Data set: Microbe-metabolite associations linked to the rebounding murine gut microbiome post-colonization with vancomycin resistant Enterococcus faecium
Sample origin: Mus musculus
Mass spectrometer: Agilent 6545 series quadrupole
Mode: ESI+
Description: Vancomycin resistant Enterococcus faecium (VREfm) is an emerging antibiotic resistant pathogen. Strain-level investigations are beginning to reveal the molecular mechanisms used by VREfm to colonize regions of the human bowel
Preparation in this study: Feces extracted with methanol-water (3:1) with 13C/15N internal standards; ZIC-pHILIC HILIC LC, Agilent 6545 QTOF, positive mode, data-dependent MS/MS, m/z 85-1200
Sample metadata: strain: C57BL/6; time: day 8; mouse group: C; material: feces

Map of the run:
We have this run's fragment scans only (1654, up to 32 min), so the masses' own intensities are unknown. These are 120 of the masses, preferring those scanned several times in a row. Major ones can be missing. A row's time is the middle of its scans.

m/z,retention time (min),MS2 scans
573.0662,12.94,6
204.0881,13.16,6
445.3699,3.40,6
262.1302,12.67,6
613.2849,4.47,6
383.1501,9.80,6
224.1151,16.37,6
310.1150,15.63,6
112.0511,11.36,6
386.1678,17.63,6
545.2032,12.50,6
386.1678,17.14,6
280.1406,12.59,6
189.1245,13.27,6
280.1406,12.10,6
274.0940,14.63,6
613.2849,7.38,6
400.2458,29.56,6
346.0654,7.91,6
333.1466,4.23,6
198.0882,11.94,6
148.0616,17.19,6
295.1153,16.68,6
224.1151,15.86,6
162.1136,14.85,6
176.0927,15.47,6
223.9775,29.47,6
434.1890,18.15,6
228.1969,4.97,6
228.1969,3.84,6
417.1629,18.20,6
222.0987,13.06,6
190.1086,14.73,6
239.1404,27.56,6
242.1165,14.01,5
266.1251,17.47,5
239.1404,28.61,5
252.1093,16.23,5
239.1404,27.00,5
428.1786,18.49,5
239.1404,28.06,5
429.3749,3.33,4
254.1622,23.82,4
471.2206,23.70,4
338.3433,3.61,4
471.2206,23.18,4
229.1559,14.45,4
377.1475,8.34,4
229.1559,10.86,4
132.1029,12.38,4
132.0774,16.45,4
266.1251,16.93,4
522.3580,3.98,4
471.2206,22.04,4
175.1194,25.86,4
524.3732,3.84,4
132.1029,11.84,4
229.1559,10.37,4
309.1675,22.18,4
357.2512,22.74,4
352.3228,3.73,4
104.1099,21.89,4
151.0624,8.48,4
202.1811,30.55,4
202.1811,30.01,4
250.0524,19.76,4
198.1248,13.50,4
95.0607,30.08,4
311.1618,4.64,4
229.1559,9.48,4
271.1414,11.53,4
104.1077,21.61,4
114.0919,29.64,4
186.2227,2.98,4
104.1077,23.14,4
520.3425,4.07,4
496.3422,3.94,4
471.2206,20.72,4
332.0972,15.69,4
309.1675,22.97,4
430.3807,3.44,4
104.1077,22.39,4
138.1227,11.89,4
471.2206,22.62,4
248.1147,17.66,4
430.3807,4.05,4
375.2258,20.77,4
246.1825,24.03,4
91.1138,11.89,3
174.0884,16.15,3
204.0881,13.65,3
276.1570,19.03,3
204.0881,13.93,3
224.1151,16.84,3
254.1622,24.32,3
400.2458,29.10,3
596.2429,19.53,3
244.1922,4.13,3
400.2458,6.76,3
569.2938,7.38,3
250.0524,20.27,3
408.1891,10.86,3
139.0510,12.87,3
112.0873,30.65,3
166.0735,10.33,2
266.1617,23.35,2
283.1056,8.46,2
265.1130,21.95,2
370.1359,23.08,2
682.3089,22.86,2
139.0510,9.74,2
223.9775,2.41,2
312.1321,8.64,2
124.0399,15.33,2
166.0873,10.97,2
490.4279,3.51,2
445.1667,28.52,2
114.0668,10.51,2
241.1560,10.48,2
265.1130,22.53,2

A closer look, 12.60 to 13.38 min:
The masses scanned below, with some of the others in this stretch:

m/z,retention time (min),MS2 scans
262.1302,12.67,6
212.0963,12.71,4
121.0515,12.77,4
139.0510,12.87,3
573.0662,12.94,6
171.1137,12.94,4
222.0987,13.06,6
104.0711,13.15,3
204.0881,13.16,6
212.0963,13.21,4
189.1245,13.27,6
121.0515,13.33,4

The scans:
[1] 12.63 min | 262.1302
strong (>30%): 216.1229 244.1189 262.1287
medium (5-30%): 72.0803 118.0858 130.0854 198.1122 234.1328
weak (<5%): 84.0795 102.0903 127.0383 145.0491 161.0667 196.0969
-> Losses from the precursor: H2O to 244.1189, CO to 234.1328, CH2O2 to 216.1229, C5H8O4 to 130.0854. Composition C11H20NO6+; not identified further. Estimated probability 1.00. Class: Carboxylic acids and derivatives.
Possible structures for C11H21NO7 [M+H-H2O]+ (probability):
  0.15 N-(1-Deoxy-1-fructosyl)valine, CC(C)C(NCC1(O)OC(CO)C(O)C1O)C(=O)O
  0.10 CC(C)C(NCC(=O)C(O)C(O)C(O)CO)C(=O)O
  0.04 N-(1-deoxy-fructopyranos-1-yl)-valine betaine, CC(C)C(NCC1(O)OCC(O)C(O)C1O)C(=O)O
  0.71 something else

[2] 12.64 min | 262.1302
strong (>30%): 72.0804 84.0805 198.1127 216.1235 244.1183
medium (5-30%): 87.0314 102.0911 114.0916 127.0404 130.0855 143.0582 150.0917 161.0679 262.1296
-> Fragment formulas: 216.1235 C10H18NO4+, 198.1127 C10H16NO3+, 84.0805 C5H10N+, 72.0804 C4H10N+. Composition C11H20NO6+; not identified further. Estimated probability 1.00. Class: Carboxylic acids and derivatives.

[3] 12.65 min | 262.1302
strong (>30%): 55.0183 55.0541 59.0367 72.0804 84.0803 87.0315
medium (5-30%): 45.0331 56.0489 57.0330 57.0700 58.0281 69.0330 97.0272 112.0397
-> Composition C11H20NO6+; not identified further. A better scan would help confirm this. Estimated probability 0.98.
Possible structures for C11H21NO7 [M+H-H2O]+ (probability):
  0.14 N-(1-Deoxy-1-fructosyl)valine, CC(C)C(NCC1(O)OC(CO)C(O)C1O)C(=O)O
  0.09 CC(C)C(NCC(=O)C(O)C(O)C(O)CO)C(=O)O
  0.04 N-(1-deoxy-fructopyranos-1-yl)-valine betaine, CC(C)C(NCC1(O)OCC(O)C(O)C1O)C(=O)O
  0.73 something else

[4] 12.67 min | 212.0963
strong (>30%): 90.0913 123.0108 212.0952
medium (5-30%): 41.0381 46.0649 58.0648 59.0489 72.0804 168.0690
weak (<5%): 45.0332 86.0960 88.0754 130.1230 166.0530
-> Composition C7H18NO4S+; not identified further. Estimated probability 1.00. Class: Organic sulfonic acids and derivatives.

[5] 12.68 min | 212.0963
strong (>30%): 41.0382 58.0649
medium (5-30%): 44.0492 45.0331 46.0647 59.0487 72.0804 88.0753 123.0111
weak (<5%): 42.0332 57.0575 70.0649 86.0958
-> [M]+ of C7H18NO4S, probably C[N+](C)(CCO)CCCS(=O)(=O)[O-]. Estimated probability 0.81. Class: Organic sulfonic acids and derivatives.
Possible structures for C7H17NO4S [M]+ (probability):
  0.81 C[N+](C)(CCO)CCCS(=O)(=O)[O-]
  0.19 something else

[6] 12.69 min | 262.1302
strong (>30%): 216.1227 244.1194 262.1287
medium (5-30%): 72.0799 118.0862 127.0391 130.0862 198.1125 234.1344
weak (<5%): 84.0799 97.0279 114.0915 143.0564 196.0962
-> Losses from the precursor: CO to 234.1344, CH2O2 to 216.1227, CH2O2 + H2O to 198.1125, C5H8O4 to 130.0862. Composition C11H20NO6+; not identified further. Estimated probability 1.00.
Possible structures for C11H21NO7 [M+H-H2O]+ (probability):
  0.15 N-(1-Deoxy-1-fructosyl)valine, CC(C)C(NCC1(O)OC(CO)C(O)C1O)C(=O)O
  0.10 CC(C)C(NCC(=O)C(O)C(O)C(O)CO)C(=O)O
  0.04 N-(1-deoxy-fructopyranos-1-yl)-valine betaine, CC(C)C(NCC1(O)OCC(O)C(O)C1O)C(=O)O
  0.71 something else

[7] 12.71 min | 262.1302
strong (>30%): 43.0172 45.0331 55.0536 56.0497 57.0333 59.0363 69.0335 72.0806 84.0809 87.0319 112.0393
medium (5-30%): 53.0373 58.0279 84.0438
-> Composition C11H20NO6+; not identified further. A better scan would help confirm this. Estimated probability 0.97.
Possible structures for C11H21NO7 [M+H-H2O]+ (probability):
  0.14 N-(1-Deoxy-1-fructosyl)valine, CC(C)C(NCC1(O)OC(CO)C(O)C1O)C(=O)O
  0.09 CC(C)C(NCC(=O)C(O)C(O)C(O)CO)C(=O)O
  0.04 N-(1-deoxy-fructopyranos-1-yl)-valine betaine, CC(C)C(NCC1(O)OCC(O)C(O)C1O)C(=O)O
  0.73 something else

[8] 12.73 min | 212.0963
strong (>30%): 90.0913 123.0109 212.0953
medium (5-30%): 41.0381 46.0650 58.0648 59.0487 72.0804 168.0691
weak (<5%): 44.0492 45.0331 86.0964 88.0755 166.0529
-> Composition C7H18NO4S+; not identified further. Estimated probability 1.00. Class: Organic sulfonic acids and derivatives.

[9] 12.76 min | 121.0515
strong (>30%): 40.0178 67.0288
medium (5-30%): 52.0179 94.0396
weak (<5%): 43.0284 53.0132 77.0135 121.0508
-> Level 2: Purine | C5H4N4 | [M+H]+ | c1ncc2nc[nH]c2n1 No standard was run, so an isomer is possible.

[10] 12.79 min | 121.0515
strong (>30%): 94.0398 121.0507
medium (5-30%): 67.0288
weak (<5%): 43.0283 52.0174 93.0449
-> Losses from the precursor: HCN to 94.0398. Assigned product ions: 94.0398 C4H4N3+, 67.0288 C3H3N2+. [M+H]+ of C5H4N4, probably Purine, c1ncc2nc[nH]c2n1. Estimated probability 0.86.
Possible structures for C5H4N4 [M+H]+ (probability):
  0.86 Purine, c1ncc2nc[nH]c2n1
  0.14 something else

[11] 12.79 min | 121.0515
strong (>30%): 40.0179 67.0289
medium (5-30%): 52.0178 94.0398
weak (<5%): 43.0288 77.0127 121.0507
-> The precursor loses CHN (hydrogen cyanide) to 94.0398. Putatively Purine (C5H4N4, [M+H]+): n1cncc2nc[nH]c12

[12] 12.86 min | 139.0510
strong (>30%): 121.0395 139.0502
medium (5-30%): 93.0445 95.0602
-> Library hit: Urocanic acid; C6H6N2O2; [M+H]+; O=C(O)C=Cc1c[nH]cn1.

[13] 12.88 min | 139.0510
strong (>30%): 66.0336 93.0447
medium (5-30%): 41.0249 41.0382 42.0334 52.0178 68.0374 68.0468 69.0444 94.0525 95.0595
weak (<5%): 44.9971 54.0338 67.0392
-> Level 2: Urocanic acid | C6H6N2O2 | [M+H]+ | O=C(O)C=Cc1c[nH]cn1. Belongs to Organoheterocyclic compounds / Azoles.

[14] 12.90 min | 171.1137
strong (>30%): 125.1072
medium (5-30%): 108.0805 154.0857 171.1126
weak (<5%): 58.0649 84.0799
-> Ion C8H15N2O2+, likely [M+H]+ of C8H14N2O2; structure open. Estimated probability 0.90.

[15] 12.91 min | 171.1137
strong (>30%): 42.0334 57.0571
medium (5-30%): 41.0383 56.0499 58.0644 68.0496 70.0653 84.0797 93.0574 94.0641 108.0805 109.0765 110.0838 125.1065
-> Fragment formulas: 125.1065 C7H13N2+, 68.0496 C4H6N+, 42.0334 C2H4N+, 41.0383 C3H5+. Ion C8H15N2O2+, likely [M+H]+ of C8H14N2O2; structure open. Estimated probability 0.96.

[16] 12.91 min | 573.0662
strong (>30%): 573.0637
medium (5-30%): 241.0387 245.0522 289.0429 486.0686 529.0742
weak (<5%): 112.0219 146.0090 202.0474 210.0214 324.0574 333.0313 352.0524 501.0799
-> Tentative composition C18H21N8O8S3+. Estimated probability 0.55.

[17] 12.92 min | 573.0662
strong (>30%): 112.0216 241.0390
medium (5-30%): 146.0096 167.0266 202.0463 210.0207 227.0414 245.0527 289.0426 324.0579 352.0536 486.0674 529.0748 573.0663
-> Tentative composition C18H21N8O8S3+. Estimated probability 0.55.

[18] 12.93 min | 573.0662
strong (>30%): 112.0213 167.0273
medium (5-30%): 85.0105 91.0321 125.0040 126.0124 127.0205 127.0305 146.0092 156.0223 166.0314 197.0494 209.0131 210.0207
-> Assigned product ions: 167.0273 C7H7N2OS+, 126.0124 C4H4N3S+, 112.0213 C5H6NS+. Tentatively CON=C(C(=O)NC1C(=O)N2C(C(=O)O)=C(CSC(=N)N(C)NC(=O)C(=O)O)CSC12)c1csc(N)n1 or a related isomer (C18H20N8O8S3, [M+H]+). Estimated probability 0.52.
Possible structures for C18H20N8O8S3 [M+H]+ (probability):
  0.10 CON=C(C(=O)NC1C(=O)N2C(C(=O)O)=C(CSC(=N)N(C)NC(=O)C(=O)O)CSC12)c1csc(N)n1
  0.04 CON=C(C(=O)NC1C(=O)N2C(C(=O)O)=C(CSC(=NC(=O)C(=O)O)N(C)N)CSC12)c1csc(N)n1
  0.86 something else

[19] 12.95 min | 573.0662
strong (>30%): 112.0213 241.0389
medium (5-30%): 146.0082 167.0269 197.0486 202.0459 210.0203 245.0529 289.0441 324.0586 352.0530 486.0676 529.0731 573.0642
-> Losses from the precursor: CO2 to 529.0731. Tentative composition C18H21N8O8S3+. Estimated probability 0.55.

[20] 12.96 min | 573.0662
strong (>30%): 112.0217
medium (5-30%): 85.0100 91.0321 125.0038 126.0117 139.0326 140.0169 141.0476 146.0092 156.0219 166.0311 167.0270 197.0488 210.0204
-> Peaks explained: 167.0270 C7H7N2OS+, 166.0311 C8H8NOS+, 126.0117 C4H4N3S+, 112.0217 C5H6NS+, 91.0321 C2H7N2S+, 85.0100 C4H5S+. Tentatively CON=C(C(=O)NC1C(=O)N2C(C(=O)O)=C(CSC(=N)N(C)NC(=O)C(=O)O)CSC12)c1csc(N)n1 or a related isomer (C18H20N8O8S3, [M+H]+). Estimated probability 0.52. Class: Lactams.
Possible structures for C18H20N8O8S3 [M+H]+ (probability):
  0.10 CON=C(C(=O)NC1C(=O)N2C(C(=O)O)=C(CSC(=N)N(C)NC(=O)C(=O)O)CSC12)c1csc(N)n1
  0.04 CON=C(C(=O)NC1C(=O)N2C(C(=O)O)=C(CSC(=NC(=O)C(=O)O)N(C)N)CSC12)c1csc(N)n1
  0.86 something else

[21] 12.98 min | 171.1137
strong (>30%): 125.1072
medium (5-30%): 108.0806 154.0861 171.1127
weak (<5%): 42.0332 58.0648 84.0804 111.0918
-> Assigned ions: 154.0861 C8H12NO2+, 125.1072 C7H13N2+, 108.0806 C7H10N+, 84.0804 C5H10N+. Ion C8H15N2O2+, likely [M+H]+ of C8H14N2O2; structure open. Estimated probability 0.90. Class: Carboxylic acids and derivatives.

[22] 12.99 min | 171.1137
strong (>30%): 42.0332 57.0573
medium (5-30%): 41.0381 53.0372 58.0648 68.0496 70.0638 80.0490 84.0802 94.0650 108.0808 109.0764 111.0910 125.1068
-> Ion C8H15N2O2+, likely [M+H]+ of C8H14N2O2; structure open. Estimated probability 0.96.

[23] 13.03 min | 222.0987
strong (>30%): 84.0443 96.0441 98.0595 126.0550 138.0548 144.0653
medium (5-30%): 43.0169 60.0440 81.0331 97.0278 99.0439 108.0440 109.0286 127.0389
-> Ion C8H16NO6+, likely [M+H]+ of C8H15NO6; structure open. Estimated probability 1.00. Class: Organooxygen compounds.
Possible structures for C8H15NO6 [M+H]+ (probability):
  0.38 N-acetylglucosamine, CC(=O)NC1C(O)OC(CO)C(O)C1O
  0.11 N-Acetyl-D-Mannosamine, CC(=O)NC(C=O)C(O)C(O)C(O)CO
  0.04 CC(=O)NC(C(=O)C(O)CO)C(O)CO
  0.47 something else

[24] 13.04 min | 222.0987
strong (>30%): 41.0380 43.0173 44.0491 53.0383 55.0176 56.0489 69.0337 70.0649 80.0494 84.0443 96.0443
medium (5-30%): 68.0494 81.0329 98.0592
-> Peaks explained: 96.0443 C5H6NO+, 84.0443 C4H6NO+, 43.0173 C2H3O+. Ion C8H16NO6+, likely [M+H]+ of C8H15NO6; structure open. Estimated probability 1.00. Class: Organooxygen compounds.
Possible structures for C8H15NO6 [M+H]+ (probability):
  0.19 N-Acetyl-D-Mannosamine, CC(=O)NC(C=O)C(O)C(O)C(O)CO
  0.16 N-acetylglucosamine, CC(=O)NC1C(O)OC(CO)C(O)C1O
  0.65 something else

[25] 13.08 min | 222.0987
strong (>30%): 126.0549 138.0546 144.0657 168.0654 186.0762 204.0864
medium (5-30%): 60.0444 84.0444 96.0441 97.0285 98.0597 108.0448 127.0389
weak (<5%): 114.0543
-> Losses: H4O2 (two waters) to 186.0762. C8H15NO6, seen as [M+H]+. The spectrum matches N-acetylglucosamine, CC(=O)NC1C(O)OC(CO)C(O)C1O (MSI level 2). The spectrum does not separate it from N-Acetyl-D-Mannosamine (CC(=O)NC(C=O)C(O)C(O)C(O)CO).

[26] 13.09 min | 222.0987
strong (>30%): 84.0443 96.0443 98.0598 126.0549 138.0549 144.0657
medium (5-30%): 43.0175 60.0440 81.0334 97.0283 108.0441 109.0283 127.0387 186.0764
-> Assigned product ions: 144.0657 C6H10NO3+, 138.0549 C7H8NO2+, 126.0549 C6H8NO2+, 84.0443 C4H6NO+. Ion C8H16NO6+, likely [M+H]+ of C8H15NO6; structure open. Estimated probability 1.00. Class: Organooxygen compounds.
Possible structures for C8H15NO6 [M+H]+ (probability):
  0.38 N-acetylglucosamine, CC(=O)NC1C(O)OC(CO)C(O)C1O
  0.11 N-Acetyl-D-Mannosamine, CC(=O)NC(C=O)C(O)C(O)C(O)CO
  0.04 CC(=O)NC(C(=O)C(O)CO)C(O)CO
  0.47 something else

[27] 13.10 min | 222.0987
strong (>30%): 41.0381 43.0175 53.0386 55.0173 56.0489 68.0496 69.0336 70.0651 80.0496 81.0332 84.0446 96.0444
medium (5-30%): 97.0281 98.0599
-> Ion C8H16NO6+, likely [M+H]+ of C8H15NO6; structure open. Estimated probability 1.00. Class: Organooxygen compounds.
Possible structures for C8H15NO6 [M+H]+ (probability):
  0.19 N-Acetyl-D-Mannosamine, CC(=O)NC(C=O)C(O)C(O)C(O)CO
  0.16 N-acetylglucosamine, CC(=O)NC1C(O)OC(CO)C(O)C1O
  0.65 something else

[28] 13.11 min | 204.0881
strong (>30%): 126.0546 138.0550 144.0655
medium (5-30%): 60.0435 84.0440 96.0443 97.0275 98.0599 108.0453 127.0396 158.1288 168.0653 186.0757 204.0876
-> Composition C8H14NO5+; not identified further. Estimated probability 1.00. Class: Organooxygen compounds.

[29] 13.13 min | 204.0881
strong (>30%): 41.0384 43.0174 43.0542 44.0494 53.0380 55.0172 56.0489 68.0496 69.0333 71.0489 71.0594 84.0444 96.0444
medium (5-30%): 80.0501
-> Assigned product ions: 96.0444 C5H6NO+, 43.0174 C2H3O+. Composition C8H14NO5+; not identified further. Estimated probability 1.00.

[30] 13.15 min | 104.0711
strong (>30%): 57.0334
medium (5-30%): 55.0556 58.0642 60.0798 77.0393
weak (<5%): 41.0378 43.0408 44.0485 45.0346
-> Losses from the precursor: CO2 to 60.0798, CH2O2 to 58.0642. [M+H]+ of C4H9NO2, probably 3-aminoisobutanoic acid, CC(CN)C(=O)O. Estimated probability 0.80. Class: Carboxylic acids and derivatives. A better scan would help confirm this.
Possible structures for C4H9NO2 [M+H]+ (probability):
  0.80 3-aminoisobutanoic acid, CC(CN)C(=O)O
  0.20 something else

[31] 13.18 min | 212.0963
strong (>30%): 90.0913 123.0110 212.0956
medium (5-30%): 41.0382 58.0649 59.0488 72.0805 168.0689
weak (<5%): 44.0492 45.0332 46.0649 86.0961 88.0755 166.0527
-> Composition C7H18NO4S+; not identified further. Estimated probability 1.00. Class: Organic sulfonic acids and derivatives.

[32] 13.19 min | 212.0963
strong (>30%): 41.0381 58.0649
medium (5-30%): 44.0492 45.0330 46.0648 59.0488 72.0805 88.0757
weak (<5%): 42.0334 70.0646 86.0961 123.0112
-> [M]+ of C7H18NO4S, probably C[N+](C)(CCO)CCCS(=O)(=O)[O-]. Estimated probability 0.81.
Possible structures for C7H17NO4S [M]+ (probability):
  0.81 C[N+](C)(CCO)CCCS(=O)(=O)[O-]
  0.19 something else

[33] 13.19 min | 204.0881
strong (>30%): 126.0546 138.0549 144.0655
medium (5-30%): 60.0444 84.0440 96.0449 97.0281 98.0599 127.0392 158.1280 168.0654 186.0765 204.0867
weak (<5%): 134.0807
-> Assigned product ions: 144.0655 C6H10NO3+, 138.0549 C7H8NO2+, 126.0546 C6H8NO2+. Level 2: N-acetylglucosamine | C8H15NO6 | [M+H-H2O]+ | CC(=O)NC1C(O)OC(CO)C(O)C1O Ambiguous: N-Acetyl-D-Mannosamine (CC(=O)NC(C=O)C(O)C(O)C(O)CO) fits too.

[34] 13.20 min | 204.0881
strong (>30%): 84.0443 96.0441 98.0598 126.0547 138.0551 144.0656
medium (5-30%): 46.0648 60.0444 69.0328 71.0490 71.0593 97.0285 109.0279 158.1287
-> N-acetylglucosamine, C8H15NO6, [M+H-H2O]+, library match (level 2). SMILES O=C(C)NC1C(O)OC(CO)C(O)C1O The isomer N-Acetyl-D-Mannosamine (CC(=O)NC(C=O)C(O)C(O)C(O)CO) fits about as well.

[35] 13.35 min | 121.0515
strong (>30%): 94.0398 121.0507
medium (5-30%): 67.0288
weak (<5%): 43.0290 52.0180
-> Losses from the precursor: HCN to 94.0398. [M+H]+ of C5H4N4, probably Purine, c1ncc2nc[nH]c2n1. Estimated probability 0.86.
Possible structures for C5H4N4 [M+H]+ (probability):
  0.86 Purine, c1ncc2nc[nH]c2n1
  0.14 something else

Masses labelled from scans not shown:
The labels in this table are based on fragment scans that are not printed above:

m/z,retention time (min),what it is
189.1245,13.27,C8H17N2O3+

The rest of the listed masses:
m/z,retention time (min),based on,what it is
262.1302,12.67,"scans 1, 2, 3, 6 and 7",C11H20NO6+
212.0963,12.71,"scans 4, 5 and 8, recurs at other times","likely C[N+](C)(CCO)CCCS(=O)(=O)[O-], C7H18NO4S [M]+, usually a lab contaminant (perhaps background, or a peak's tail)"
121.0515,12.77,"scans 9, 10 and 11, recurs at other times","putatively Purine, C5H4N4 [M+H]+ (perhaps background, or a peak's tail)"
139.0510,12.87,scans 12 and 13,"putatively Urocanic acid, C6H6N2O2 [M+H]+"
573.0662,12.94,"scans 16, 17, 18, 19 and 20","tentatively CON=C(C(=O)NC1C(=O)N2C(C(=O)O)=C(CSC(=N)N(C)NC(=O)C(=O)O)CSC12)c1csc(N)n1 or an isomer, C18H20N8O8S3 [M+H]+"
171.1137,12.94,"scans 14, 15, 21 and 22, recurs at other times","probably C8H14N2O2 [M+H]+ (perhaps background, or a peak's tail)"
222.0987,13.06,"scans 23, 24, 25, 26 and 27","putatively N-acetylglucosamine or an isomer, C8H15NO6 [M+H]+"
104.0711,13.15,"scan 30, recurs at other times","likely 3-aminoisobutanoic acid, C4H9NO2 [M+H]+ (perhaps background, or a peak's tail)"
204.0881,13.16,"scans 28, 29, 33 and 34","putatively N-acetylglucosamine or an isomer, C8H15NO6 [M+H-H2O]+"
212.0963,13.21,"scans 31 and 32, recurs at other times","likely C[N+](C)(CCO)CCCS(=O)(=O)[O-], C7H18NO4S [M]+, usually a lab contaminant (perhaps background, or a peak's tail)"
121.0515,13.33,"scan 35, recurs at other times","likely Purine, C5H4N4 [M+H]+ (perhaps background, or a peak's tail)"